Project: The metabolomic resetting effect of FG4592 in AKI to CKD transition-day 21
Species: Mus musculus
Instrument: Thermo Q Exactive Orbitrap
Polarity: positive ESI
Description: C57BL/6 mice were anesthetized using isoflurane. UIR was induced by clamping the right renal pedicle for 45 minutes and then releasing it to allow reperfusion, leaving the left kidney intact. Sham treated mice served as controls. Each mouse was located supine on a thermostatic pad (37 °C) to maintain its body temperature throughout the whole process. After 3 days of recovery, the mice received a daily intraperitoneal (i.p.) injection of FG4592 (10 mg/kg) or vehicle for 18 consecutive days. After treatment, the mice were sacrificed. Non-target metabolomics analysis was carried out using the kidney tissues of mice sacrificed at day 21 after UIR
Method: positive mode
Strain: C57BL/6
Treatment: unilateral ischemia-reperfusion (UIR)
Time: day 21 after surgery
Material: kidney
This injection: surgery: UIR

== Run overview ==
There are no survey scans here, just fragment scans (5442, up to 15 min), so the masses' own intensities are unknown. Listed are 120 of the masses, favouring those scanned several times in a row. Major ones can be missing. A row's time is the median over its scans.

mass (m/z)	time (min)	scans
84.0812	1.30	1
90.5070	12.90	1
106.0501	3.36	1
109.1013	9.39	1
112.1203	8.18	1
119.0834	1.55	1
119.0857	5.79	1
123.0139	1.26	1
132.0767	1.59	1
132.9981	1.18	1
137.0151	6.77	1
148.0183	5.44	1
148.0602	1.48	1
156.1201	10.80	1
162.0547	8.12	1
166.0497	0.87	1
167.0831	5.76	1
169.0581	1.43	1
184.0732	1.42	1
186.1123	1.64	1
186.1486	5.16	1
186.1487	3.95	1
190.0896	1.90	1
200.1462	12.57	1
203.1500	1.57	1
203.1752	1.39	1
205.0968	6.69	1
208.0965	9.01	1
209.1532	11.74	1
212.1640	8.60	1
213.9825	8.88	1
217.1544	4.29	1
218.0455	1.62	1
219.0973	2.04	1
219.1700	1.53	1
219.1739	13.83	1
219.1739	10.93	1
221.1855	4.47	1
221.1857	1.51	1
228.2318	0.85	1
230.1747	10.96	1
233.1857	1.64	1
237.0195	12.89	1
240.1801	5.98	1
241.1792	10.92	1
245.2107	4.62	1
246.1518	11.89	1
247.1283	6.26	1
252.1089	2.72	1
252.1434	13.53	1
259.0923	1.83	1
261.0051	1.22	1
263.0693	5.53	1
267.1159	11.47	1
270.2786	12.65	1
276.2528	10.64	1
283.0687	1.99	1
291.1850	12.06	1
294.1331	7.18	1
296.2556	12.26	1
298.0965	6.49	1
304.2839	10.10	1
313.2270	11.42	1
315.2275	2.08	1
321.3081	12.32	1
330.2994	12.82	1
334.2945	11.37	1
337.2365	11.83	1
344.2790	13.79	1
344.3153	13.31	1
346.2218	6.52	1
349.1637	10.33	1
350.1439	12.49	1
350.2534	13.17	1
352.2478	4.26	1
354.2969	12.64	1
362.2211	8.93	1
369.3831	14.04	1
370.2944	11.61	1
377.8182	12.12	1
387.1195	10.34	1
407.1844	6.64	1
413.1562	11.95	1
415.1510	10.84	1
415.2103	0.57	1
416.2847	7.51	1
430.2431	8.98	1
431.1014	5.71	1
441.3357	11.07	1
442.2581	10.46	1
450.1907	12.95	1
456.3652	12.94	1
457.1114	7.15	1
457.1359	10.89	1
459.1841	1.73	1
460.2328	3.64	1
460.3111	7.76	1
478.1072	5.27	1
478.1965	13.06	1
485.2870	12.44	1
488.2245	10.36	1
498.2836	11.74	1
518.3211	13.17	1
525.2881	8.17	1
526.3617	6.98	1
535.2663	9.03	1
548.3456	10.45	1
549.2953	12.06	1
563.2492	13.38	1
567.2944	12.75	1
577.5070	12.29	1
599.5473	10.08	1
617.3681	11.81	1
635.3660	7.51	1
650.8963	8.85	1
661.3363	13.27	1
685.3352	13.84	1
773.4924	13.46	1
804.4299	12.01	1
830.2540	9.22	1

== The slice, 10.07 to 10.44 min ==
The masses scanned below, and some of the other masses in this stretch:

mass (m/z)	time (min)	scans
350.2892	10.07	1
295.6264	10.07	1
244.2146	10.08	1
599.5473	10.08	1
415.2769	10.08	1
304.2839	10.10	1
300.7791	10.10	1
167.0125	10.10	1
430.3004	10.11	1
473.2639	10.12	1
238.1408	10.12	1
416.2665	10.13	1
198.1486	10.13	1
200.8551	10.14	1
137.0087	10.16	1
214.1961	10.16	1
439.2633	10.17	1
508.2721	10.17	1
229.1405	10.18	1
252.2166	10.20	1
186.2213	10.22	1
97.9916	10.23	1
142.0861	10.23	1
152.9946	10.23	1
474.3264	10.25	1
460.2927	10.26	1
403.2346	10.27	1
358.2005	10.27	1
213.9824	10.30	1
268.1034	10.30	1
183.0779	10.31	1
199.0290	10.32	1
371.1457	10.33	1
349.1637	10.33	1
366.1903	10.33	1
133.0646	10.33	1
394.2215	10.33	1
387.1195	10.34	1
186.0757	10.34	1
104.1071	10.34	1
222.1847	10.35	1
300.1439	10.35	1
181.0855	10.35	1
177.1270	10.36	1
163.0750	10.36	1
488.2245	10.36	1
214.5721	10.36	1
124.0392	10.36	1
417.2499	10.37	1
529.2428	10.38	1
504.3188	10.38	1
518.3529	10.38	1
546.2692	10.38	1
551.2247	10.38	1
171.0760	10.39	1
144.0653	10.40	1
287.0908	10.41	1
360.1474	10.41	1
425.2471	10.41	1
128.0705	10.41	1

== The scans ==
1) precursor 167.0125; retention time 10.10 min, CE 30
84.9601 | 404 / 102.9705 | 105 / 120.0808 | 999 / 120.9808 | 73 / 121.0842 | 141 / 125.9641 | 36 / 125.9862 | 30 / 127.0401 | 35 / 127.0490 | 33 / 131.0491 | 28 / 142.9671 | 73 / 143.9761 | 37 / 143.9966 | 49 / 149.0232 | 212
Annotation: Unknown. The spectrum may be mixed.

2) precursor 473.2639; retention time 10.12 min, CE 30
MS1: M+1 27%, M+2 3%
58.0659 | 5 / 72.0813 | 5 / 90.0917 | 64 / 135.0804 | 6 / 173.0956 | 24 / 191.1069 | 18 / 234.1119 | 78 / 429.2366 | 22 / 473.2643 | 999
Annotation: By mass alone: 135.0804 C9H11O+, 90.0917 C4H12NO+, 72.0813 C4H10N+.

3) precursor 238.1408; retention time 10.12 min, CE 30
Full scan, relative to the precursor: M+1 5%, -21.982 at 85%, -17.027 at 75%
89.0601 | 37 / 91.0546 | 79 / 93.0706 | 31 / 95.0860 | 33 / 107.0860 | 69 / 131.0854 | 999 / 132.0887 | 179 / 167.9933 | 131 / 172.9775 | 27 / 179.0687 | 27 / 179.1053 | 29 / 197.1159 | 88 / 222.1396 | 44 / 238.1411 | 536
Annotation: C11H21NNaO3+; most likely C11H21NO3 as [M+Na]+. No structure assigned. Another ion of the same compound would help confirm this.
Peaks: 238.1411 precursor; 197.1159 C9H18NaO3+; 131.0854 C10H11+; 107.0860 C8H11+; 91.0546 C7H7+

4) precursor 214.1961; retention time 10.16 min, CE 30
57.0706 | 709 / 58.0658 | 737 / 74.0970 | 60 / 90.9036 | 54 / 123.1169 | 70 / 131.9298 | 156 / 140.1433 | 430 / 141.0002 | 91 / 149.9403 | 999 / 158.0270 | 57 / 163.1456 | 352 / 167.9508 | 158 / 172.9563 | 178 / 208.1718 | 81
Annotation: No confident match or formula. The spectrum may be mixed.

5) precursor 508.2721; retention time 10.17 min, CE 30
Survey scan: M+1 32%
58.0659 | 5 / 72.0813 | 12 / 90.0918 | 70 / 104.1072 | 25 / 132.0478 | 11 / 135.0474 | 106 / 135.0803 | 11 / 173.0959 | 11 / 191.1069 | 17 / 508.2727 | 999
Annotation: Candidate ion formulas, none certain: C27H42NO6S+ 0.83. If C27H42NO6S+: fragments: 191.1069 C12H15O2+, 173.0959 C12H13O+, 135.0803 C9H11O+, 135.0474 C5H11O2S+, 132.0478 C5H10NOS+, 104.1072 C5H14NO+, 90.0918 C4H12NO+, 72.0813 C4H10N+, 58.0659 C3H8N+.

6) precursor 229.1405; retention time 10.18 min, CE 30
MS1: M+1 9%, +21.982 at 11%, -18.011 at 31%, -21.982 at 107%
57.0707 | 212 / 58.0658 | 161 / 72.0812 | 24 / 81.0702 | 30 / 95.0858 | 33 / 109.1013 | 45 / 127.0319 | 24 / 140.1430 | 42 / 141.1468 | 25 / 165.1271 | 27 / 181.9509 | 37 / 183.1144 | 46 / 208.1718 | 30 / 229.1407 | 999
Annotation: The ion is C10H22NaO4+. Another ion of the same compound would help confirm this.

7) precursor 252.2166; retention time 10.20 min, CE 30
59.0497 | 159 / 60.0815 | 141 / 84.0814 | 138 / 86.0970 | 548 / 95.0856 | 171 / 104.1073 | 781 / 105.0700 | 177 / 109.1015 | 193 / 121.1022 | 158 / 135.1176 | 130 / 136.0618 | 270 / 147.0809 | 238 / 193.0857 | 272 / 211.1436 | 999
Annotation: Ion formula probably C12H30NO4+. The call may need more than this one scan.
Peaks: 135.1176 C10H15+; 121.1022 C9H13+; 109.1015 C8H13+; 105.0700 C8H9+; 95.0856 C7H11+; 59.0497 C3H7O+

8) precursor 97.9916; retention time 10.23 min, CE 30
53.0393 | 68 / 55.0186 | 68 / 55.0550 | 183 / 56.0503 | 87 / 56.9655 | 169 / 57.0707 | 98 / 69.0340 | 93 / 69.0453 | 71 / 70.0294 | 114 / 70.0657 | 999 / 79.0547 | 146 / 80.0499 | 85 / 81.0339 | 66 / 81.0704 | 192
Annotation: Unassigned. The spectrum may be mixed.

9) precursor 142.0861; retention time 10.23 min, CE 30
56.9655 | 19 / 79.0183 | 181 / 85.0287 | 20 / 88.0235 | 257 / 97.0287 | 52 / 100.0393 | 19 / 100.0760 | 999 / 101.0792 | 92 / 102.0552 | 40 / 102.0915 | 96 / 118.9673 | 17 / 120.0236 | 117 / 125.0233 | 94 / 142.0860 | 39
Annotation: C7H12NO2+; most likely C7H11NO2 as [M+H]+. No structure assigned. The spectrum may be mixed.
Peaks: 142.0860 precursor; 102.0552 C4H8NO2+; 100.0760 C5H10NO+; 97.0287 C5H5O2+; 79.0183 C5H3O+

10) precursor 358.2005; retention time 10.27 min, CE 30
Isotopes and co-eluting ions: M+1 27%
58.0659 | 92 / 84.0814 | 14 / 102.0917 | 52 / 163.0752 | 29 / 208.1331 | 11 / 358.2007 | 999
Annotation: The ion is C21H28NO4+.
Peaks: 358.2007 precursor; 208.1331 C12H18NO2+; 163.0752 C10H11O2+; 102.0917 C5H12NO+; 84.0814 C5H10N+; 58.0659 C3H8N+

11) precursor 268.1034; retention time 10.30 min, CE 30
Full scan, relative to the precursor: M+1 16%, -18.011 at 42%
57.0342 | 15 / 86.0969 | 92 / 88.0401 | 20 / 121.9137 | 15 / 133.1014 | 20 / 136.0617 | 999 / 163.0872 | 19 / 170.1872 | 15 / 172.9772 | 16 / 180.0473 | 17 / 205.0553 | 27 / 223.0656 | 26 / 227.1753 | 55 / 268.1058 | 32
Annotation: C10H14N5O4+; most likely C10H13N5O4 as [M+H]+. No structure assigned. Class: Purine nucleosides.
Peaks: 268.1058 precursor; 136.0617 C5H6N5+
Candidates for C10H13N5O4 [M+H]+, with the chance of each: Adenosine, Nc1ncnc2c1ncn2C1OC(CO)C(O)C1O (0.29); 2-(6-aminopurin-9-yl)-5-methoxyoxolane-3,4-diol, COC1OC(n2cnc3c(N)ncnc32)C(O)C1O (0.14); 2-(hydroxymethyl)-5-(2-imino-1H-purin-9-yl)oxolane-3,4-diol, N=c1nc2c(c[nH]1)ncn2C1OC(CO)C(O)C1O (0.03); not listed (0.54)

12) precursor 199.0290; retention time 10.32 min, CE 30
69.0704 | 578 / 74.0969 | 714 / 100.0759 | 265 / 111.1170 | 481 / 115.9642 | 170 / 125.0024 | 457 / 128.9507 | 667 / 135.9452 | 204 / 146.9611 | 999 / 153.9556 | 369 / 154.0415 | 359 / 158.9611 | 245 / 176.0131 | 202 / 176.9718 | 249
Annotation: Probably not a sample metabolite as such: iron adduct ion, FeC7H13NO2+. The spectrum may be mixed.

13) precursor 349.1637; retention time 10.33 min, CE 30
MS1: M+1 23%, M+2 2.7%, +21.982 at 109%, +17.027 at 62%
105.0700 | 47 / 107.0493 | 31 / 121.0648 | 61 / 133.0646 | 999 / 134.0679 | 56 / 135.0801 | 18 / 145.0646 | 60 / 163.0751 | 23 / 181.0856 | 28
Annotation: Likely Bisphenol F Bis(2,3-dihydroxypropyl) Ether, OCC(O)COc1ccc(Cc2ccc(OCC(O)CO)cc2)cc1 or a close isomer (C19H24O6, [M+H]+).
Peaks: 145.0646 C10H9O+; 133.0646 C9H9O+; 121.0648 C8H9O+; 105.0700 C8H9+
Candidates for C19H24O6 [M+H]+, with the chance of each: Bisphenol F Bis(2,3-dihydroxypropyl) Ether, OCC(O)COc1ccc(Cc2ccc(OCC(O)CO)cc2)cc1 (0.47); OC(COCOCC(O)COc1ccccc1)COc1ccccc1 (0.18); OCC(O)COc1ccccc1Cc1ccccc1OCC(O)CO (0.03); not listed (0.32)

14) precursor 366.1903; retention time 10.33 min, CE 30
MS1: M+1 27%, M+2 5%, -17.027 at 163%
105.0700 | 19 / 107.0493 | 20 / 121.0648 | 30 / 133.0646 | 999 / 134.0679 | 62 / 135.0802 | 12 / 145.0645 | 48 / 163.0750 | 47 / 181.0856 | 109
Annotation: Elutes with scan 13, and together they fit one molecule, C19H24O6, as [M+H]+ there and [M+NH4]+ here. The ion is then C19H28NO6+.
Peaks: 181.0856 C10H13O3+; 163.0750 C10H11O2+; 145.0645 C10H9O+; 133.0646 C9H9O+
Candidates for C19H24O6 [M+NH4]+, with the chance of each: Bisphenol F Bis(2,3-dihydroxypropyl) Ether, OCC(O)COc1ccc(Cc2ccc(OCC(O)CO)cc2)cc1 (0.47); OC(COCOCC(O)COc1ccccc1)COc1ccccc1 (0.14); OCC(O)COc1ccccc1Cc1ccccc1OCC(O)CO (0.04); not listed (0.35)

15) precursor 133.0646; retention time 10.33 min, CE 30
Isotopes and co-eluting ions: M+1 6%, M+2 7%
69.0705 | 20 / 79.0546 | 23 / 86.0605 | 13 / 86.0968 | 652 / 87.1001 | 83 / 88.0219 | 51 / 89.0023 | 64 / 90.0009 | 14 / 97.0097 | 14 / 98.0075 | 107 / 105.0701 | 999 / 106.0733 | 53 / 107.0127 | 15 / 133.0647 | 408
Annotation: Precursor loses CO to 105.0701. By mass alone: 105.0701 C8H9+, 86.0968 C5H12N+. Often a marker: 86.0968 (leucine or isoleucine immonium); isomers are possible.

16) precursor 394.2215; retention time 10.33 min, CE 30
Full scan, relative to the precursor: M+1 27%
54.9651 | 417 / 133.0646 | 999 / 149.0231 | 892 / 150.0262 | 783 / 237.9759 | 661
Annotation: Ion formula probably C21H32NO6+.
Peaks: 149.0231 C8H5O3+; 133.0646 C9H9O+

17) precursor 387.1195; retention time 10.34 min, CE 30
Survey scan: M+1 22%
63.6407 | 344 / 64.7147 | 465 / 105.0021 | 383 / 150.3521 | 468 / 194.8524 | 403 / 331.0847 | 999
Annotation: Appears at about the same time as scan 13, and together they fit one molecule, C19H24O6, as [M+H]+ there and [M+K]+ here. That would make the ion C19H24KO6+.

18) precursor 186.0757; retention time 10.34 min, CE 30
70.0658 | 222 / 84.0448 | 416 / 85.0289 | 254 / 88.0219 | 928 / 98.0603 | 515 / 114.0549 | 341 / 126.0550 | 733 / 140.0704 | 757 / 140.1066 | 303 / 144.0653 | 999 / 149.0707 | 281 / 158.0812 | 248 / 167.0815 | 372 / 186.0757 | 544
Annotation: The ion is C8H12NO4+.
Peaks: 186.0757 precursor; 158.0812 C7H12NO3+; 144.0653 C6H10NO3+; 140.0704 C7H10NO2+; 126.0550 C6H8NO2+; 114.0549 C5H8NO2+; 98.0603 C5H8NO+; 85.0289 C4H5O2+; 84.0448 C4H6NO+; 70.0658 C4H8N+

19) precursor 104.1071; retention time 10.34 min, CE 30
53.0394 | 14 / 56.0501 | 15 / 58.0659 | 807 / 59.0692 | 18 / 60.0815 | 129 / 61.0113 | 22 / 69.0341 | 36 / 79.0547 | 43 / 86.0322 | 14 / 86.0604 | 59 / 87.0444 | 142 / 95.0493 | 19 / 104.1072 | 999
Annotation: C5H14NO, seen as [M]+; assigned to Choline, C[N+](C)(C)CCO. Class: Organonitrogen compounds.
Peaks: 104.1072 precursor; 60.0815 C3H10N+ protonated trimethylamine; 58.0659 C3H8N+ dimethyliminium
Candidates for C5H14NO [M]+, with the chance of each: Choline, C[N+](C)(C)CCO (0.94); not listed (0.06)

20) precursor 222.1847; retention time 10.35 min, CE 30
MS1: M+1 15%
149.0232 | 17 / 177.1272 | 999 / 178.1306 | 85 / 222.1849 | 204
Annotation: The ion is C14H24NO+.
Peaks: 222.1849 precursor; 177.1272 C12H17O+

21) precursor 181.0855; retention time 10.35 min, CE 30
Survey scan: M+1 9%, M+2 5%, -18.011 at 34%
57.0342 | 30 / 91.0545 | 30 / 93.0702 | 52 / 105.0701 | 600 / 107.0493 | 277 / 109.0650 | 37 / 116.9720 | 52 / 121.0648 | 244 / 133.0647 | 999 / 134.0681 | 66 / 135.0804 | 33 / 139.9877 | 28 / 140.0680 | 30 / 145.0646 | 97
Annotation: The ion is C10H13O3+.
Peaks: 145.0646 C10H9O+; 133.0647 C9H9O+; 121.0648 C8H9O+; 107.0493 C7H7O+; 105.0701 C8H9+; 93.0702 C7H9+

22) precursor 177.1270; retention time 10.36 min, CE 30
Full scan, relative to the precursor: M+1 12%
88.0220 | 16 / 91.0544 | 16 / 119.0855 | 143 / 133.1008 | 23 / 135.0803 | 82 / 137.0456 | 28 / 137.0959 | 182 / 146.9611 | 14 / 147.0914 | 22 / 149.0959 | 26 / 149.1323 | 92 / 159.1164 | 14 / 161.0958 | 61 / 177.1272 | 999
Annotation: The ion is C12H17O+.
Peaks: 177.1272 precursor; 161.0958 C11H13O+; 159.1164 C12H15+; 149.1323 C11H17+; 149.0959 C10H13O+; 137.0959 C9H13O+; 135.0803 C9H11O+; 133.1008 C10H13+; 119.0855 C9H11+; 91.0544 C7H7+

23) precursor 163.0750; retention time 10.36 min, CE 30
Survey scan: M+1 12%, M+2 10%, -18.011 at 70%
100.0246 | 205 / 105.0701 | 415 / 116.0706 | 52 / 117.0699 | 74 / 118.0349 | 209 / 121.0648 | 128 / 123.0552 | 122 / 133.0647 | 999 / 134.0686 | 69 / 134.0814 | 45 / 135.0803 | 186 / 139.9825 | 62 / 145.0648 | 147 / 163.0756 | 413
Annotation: The ion is C10H11O2+.
Peaks: 163.0756 precursor; 145.0648 C10H9O+; 135.0803 C9H11O+; 133.0647 C9H9O+; 121.0648 C8H9O+; 117.0699 C9H9+; 105.0701 C8H9+

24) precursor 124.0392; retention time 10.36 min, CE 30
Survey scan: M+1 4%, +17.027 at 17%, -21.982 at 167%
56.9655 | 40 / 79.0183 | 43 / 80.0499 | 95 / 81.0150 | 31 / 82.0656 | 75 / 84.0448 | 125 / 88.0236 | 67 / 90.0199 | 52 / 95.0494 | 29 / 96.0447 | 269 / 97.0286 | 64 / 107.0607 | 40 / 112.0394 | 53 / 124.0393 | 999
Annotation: The ion is C6H6NO2+.
Peaks: 124.0393 precursor; 97.0286 C5H5O2+; 96.0447 C5H6NO+; 80.0499 C5H6N+; 79.0183 C5H3O+

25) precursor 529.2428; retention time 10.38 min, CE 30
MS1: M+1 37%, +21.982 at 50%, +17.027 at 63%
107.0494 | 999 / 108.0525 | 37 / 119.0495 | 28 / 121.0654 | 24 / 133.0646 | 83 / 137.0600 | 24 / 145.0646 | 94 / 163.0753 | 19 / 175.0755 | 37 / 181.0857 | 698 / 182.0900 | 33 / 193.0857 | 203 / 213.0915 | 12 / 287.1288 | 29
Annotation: Formula only (level 4): C29H36O9, [M+H]+.
Peaks: 193.0857 C11H13O3+; 181.0857 C10H13O3+; 145.0646 C10H9O+; 133.0646 C9H9O+; 107.0494 C7H7O+

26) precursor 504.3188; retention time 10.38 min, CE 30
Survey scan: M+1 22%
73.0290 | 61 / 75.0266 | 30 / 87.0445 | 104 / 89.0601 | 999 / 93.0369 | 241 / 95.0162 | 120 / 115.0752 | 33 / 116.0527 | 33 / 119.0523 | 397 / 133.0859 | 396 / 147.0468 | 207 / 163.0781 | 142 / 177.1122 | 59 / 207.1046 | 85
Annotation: By mass alone: 133.0859 C6H13O3+, 89.0601 C4H9O2+, 87.0445 C4H7O2+, 73.0290 C3H5O2+. Often a marker: 133.0859 (polyethylene glycol unit), 89.0601 (polyethylene glycol unit); isomers are possible.

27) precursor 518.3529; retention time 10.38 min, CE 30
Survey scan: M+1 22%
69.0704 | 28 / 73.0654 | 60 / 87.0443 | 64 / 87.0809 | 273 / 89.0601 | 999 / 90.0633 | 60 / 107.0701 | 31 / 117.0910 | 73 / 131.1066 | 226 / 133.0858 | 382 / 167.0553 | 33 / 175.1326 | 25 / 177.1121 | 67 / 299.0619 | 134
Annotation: C23H52NO11+; most likely C23H48O11 as [M+NH4]+. No structure assigned. Class: Organooxygen compounds.
Peaks: 177.1121 C8H17O4+; 133.0858 C6H13O3+; 131.1066 C7H15O2+; 117.0910 C6H13O2+; 89.0601 C4H9O2+; 87.0809 C5H11O+; 87.0443 C4H7O2+; 73.0654 C4H9O+
Candidates for C23H48O11 [M+NH4]+, with the chance of each: CCCOCCOCCOCCOCCOCCOCCOCCOCCOCCOCCO (0.22); CC(C)OCCOCCOCCOCCOCCOCCOCCOCCOCCOCCO (0.18); not listed (0.60)

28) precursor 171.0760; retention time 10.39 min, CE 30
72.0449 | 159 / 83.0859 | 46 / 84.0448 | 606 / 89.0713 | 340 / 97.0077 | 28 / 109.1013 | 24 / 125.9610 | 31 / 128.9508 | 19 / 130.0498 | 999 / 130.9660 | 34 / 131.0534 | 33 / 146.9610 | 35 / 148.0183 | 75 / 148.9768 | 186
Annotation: The ion is C7H11N2O3+. Class: Carboxylic acids and derivatives.
Peaks: 130.0498 C5H8NO3+; 89.0713 C3H9N2O+; 84.0448 C4H6NO+; 83.0859 C6H11+; 72.0449 C3H6NO+

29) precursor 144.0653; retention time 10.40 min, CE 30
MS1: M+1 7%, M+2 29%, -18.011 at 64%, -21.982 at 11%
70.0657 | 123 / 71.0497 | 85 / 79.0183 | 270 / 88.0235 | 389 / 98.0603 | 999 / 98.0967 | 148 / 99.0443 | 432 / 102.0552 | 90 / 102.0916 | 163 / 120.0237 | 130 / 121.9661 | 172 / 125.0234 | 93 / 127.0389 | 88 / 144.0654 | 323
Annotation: The ion is C6H10NO3+.
Peaks: 144.0654 precursor; 127.0389 C6H7O3+; 102.0552 C4H8NO2+; 99.0443 C5H7O2+; 98.0603 C5H8NO+; 79.0183 C5H3O+; 71.0497 C4H7O+; 70.0657 C4H8N+

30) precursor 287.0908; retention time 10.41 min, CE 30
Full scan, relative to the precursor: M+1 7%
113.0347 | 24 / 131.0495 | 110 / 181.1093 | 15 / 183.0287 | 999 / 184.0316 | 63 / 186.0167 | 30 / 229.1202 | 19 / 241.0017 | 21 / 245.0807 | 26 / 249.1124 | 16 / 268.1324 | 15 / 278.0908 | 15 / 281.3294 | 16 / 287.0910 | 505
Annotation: C16H15O5+; most likely C16H14O5 as [M+H]+. No structure assigned.
Peaks: 287.0910 precursor; 183.0287 C8H7O5+; 131.0495 C9H7O+

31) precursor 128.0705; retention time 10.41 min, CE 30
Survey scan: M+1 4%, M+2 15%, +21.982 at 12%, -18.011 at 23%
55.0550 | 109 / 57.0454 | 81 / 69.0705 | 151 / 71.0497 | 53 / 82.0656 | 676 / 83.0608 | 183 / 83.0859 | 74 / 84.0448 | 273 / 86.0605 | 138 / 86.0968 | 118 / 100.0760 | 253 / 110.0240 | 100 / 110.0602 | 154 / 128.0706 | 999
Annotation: The ion is C6H10NO2+.
Peaks: 128.0706 precursor; 110.0602 C6H8NO+; 100.0760 C5H10NO+; 86.0605 C4H8NO+; 84.0448 C4H6NO+; 82.0656 C5H8N+; 71.0497 C4H7O+; 69.0705 C5H9+; 55.0550 C4H7+

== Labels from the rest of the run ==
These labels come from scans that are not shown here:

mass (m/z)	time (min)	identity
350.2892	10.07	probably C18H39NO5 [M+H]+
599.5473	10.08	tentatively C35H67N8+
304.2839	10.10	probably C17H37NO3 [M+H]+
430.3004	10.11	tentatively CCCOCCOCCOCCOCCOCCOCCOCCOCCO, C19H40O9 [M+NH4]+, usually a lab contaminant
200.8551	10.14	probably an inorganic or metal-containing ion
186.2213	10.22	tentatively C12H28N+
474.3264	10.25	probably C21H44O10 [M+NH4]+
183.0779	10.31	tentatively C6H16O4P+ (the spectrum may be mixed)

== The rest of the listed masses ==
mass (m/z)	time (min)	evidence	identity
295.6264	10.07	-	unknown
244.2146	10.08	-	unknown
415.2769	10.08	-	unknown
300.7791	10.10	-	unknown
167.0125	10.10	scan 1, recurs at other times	unknown (perhaps background, or a peak's tail)
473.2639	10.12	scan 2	unknown
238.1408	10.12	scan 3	probably C11H21NO3 [M+Na]+
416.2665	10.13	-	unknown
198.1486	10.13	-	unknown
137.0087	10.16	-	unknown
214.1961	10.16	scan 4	unknown
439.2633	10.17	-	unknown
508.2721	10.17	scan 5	unknown
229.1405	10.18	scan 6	probably C10H22NaO4+
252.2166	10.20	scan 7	tentatively C12H30NO4+
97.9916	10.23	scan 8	unknown
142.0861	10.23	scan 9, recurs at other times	probably C7H11NO2 [M+H]+ (the spectrum may be mixed) (perhaps background, or a peak's tail)
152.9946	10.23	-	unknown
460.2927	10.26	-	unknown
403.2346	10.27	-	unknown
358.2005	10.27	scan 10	C21H28NO4+
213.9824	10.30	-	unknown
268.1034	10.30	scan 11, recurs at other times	probably C10H13N5O4 [M+H]+ (perhaps background, or a peak's tail)
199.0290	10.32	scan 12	probably an iron adduct ion
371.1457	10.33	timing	probably [M+Na]+ of the molecule that gives 349.1637 (likely Bisphenol F Bis(2,3-dihydroxypropyl) Ether or an isomer)
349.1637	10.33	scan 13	likely Bisphenol F Bis(2,3-dihydroxypropyl) Ether or an isomer, C19H24O6 [M+H]+
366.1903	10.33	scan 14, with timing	probably [M+NH4]+ of the molecule that gives 349.1637 (likely Bisphenol F Bis(2,3-dihydroxypropyl) Ether or an isomer)
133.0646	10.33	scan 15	unknown
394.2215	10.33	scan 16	tentatively C21H32NO6+
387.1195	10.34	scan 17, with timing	probably [M+K]+ of the molecule that gives 349.1637 (likely Bisphenol F Bis(2,3-dihydroxypropyl) Ether or an isomer)
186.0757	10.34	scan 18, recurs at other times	C8H12NO4+ (perhaps background, or a peak's tail)
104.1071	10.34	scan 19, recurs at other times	Choline, C5H14NO [M]+ (perhaps background, or a peak's tail)
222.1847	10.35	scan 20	C14H24NO+
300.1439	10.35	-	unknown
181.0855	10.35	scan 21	C10H13O3+
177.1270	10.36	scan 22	C12H17O+
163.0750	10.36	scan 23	C10H11O2+
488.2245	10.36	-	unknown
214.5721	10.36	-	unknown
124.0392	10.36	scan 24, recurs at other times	C6H6NO2+ (perhaps background, or a peak's tail)
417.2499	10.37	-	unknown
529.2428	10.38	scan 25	probably C29H36O9 [M+H]+
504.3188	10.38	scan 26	unknown
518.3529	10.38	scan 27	probably C23H48O11 [M+NH4]+
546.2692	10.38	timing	probably [M+NH4]+ of the molecule that gives 529.2428 (C29H36O9)
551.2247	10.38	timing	probably [M+Na]+ of the molecule that gives 529.2428 (C29H36O9)
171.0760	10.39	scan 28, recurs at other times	C7H11N2O3+ (perhaps background, or a peak's tail)
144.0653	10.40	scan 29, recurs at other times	C6H10NO3+ (perhaps background, or a peak's tail)
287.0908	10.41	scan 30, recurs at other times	probably C16H14O5 [M+H]+ (perhaps background, or a peak's tail)
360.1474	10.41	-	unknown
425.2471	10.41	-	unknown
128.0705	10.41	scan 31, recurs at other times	C6H10NO2+ (perhaps background, or a peak's tail)

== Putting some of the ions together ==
- At 10.33 min, 4 masses probably come from one molecule, likely Bisphenol F Bis(2,3-dihydroxypropyl) Ether or an isomer (C19H24O6): 349.1637 [M+H]+, 371.1457 [M+Na]+, 366.1903 [M+NH4]+ and 387.1195 [M+K]+.
- At 10.38 min, 3 masses probably come from one molecule, C29H36O9: 529.2428 [M+H]+, 551.2247 [M+Na]+ and 546.2692 [M+NH4]+.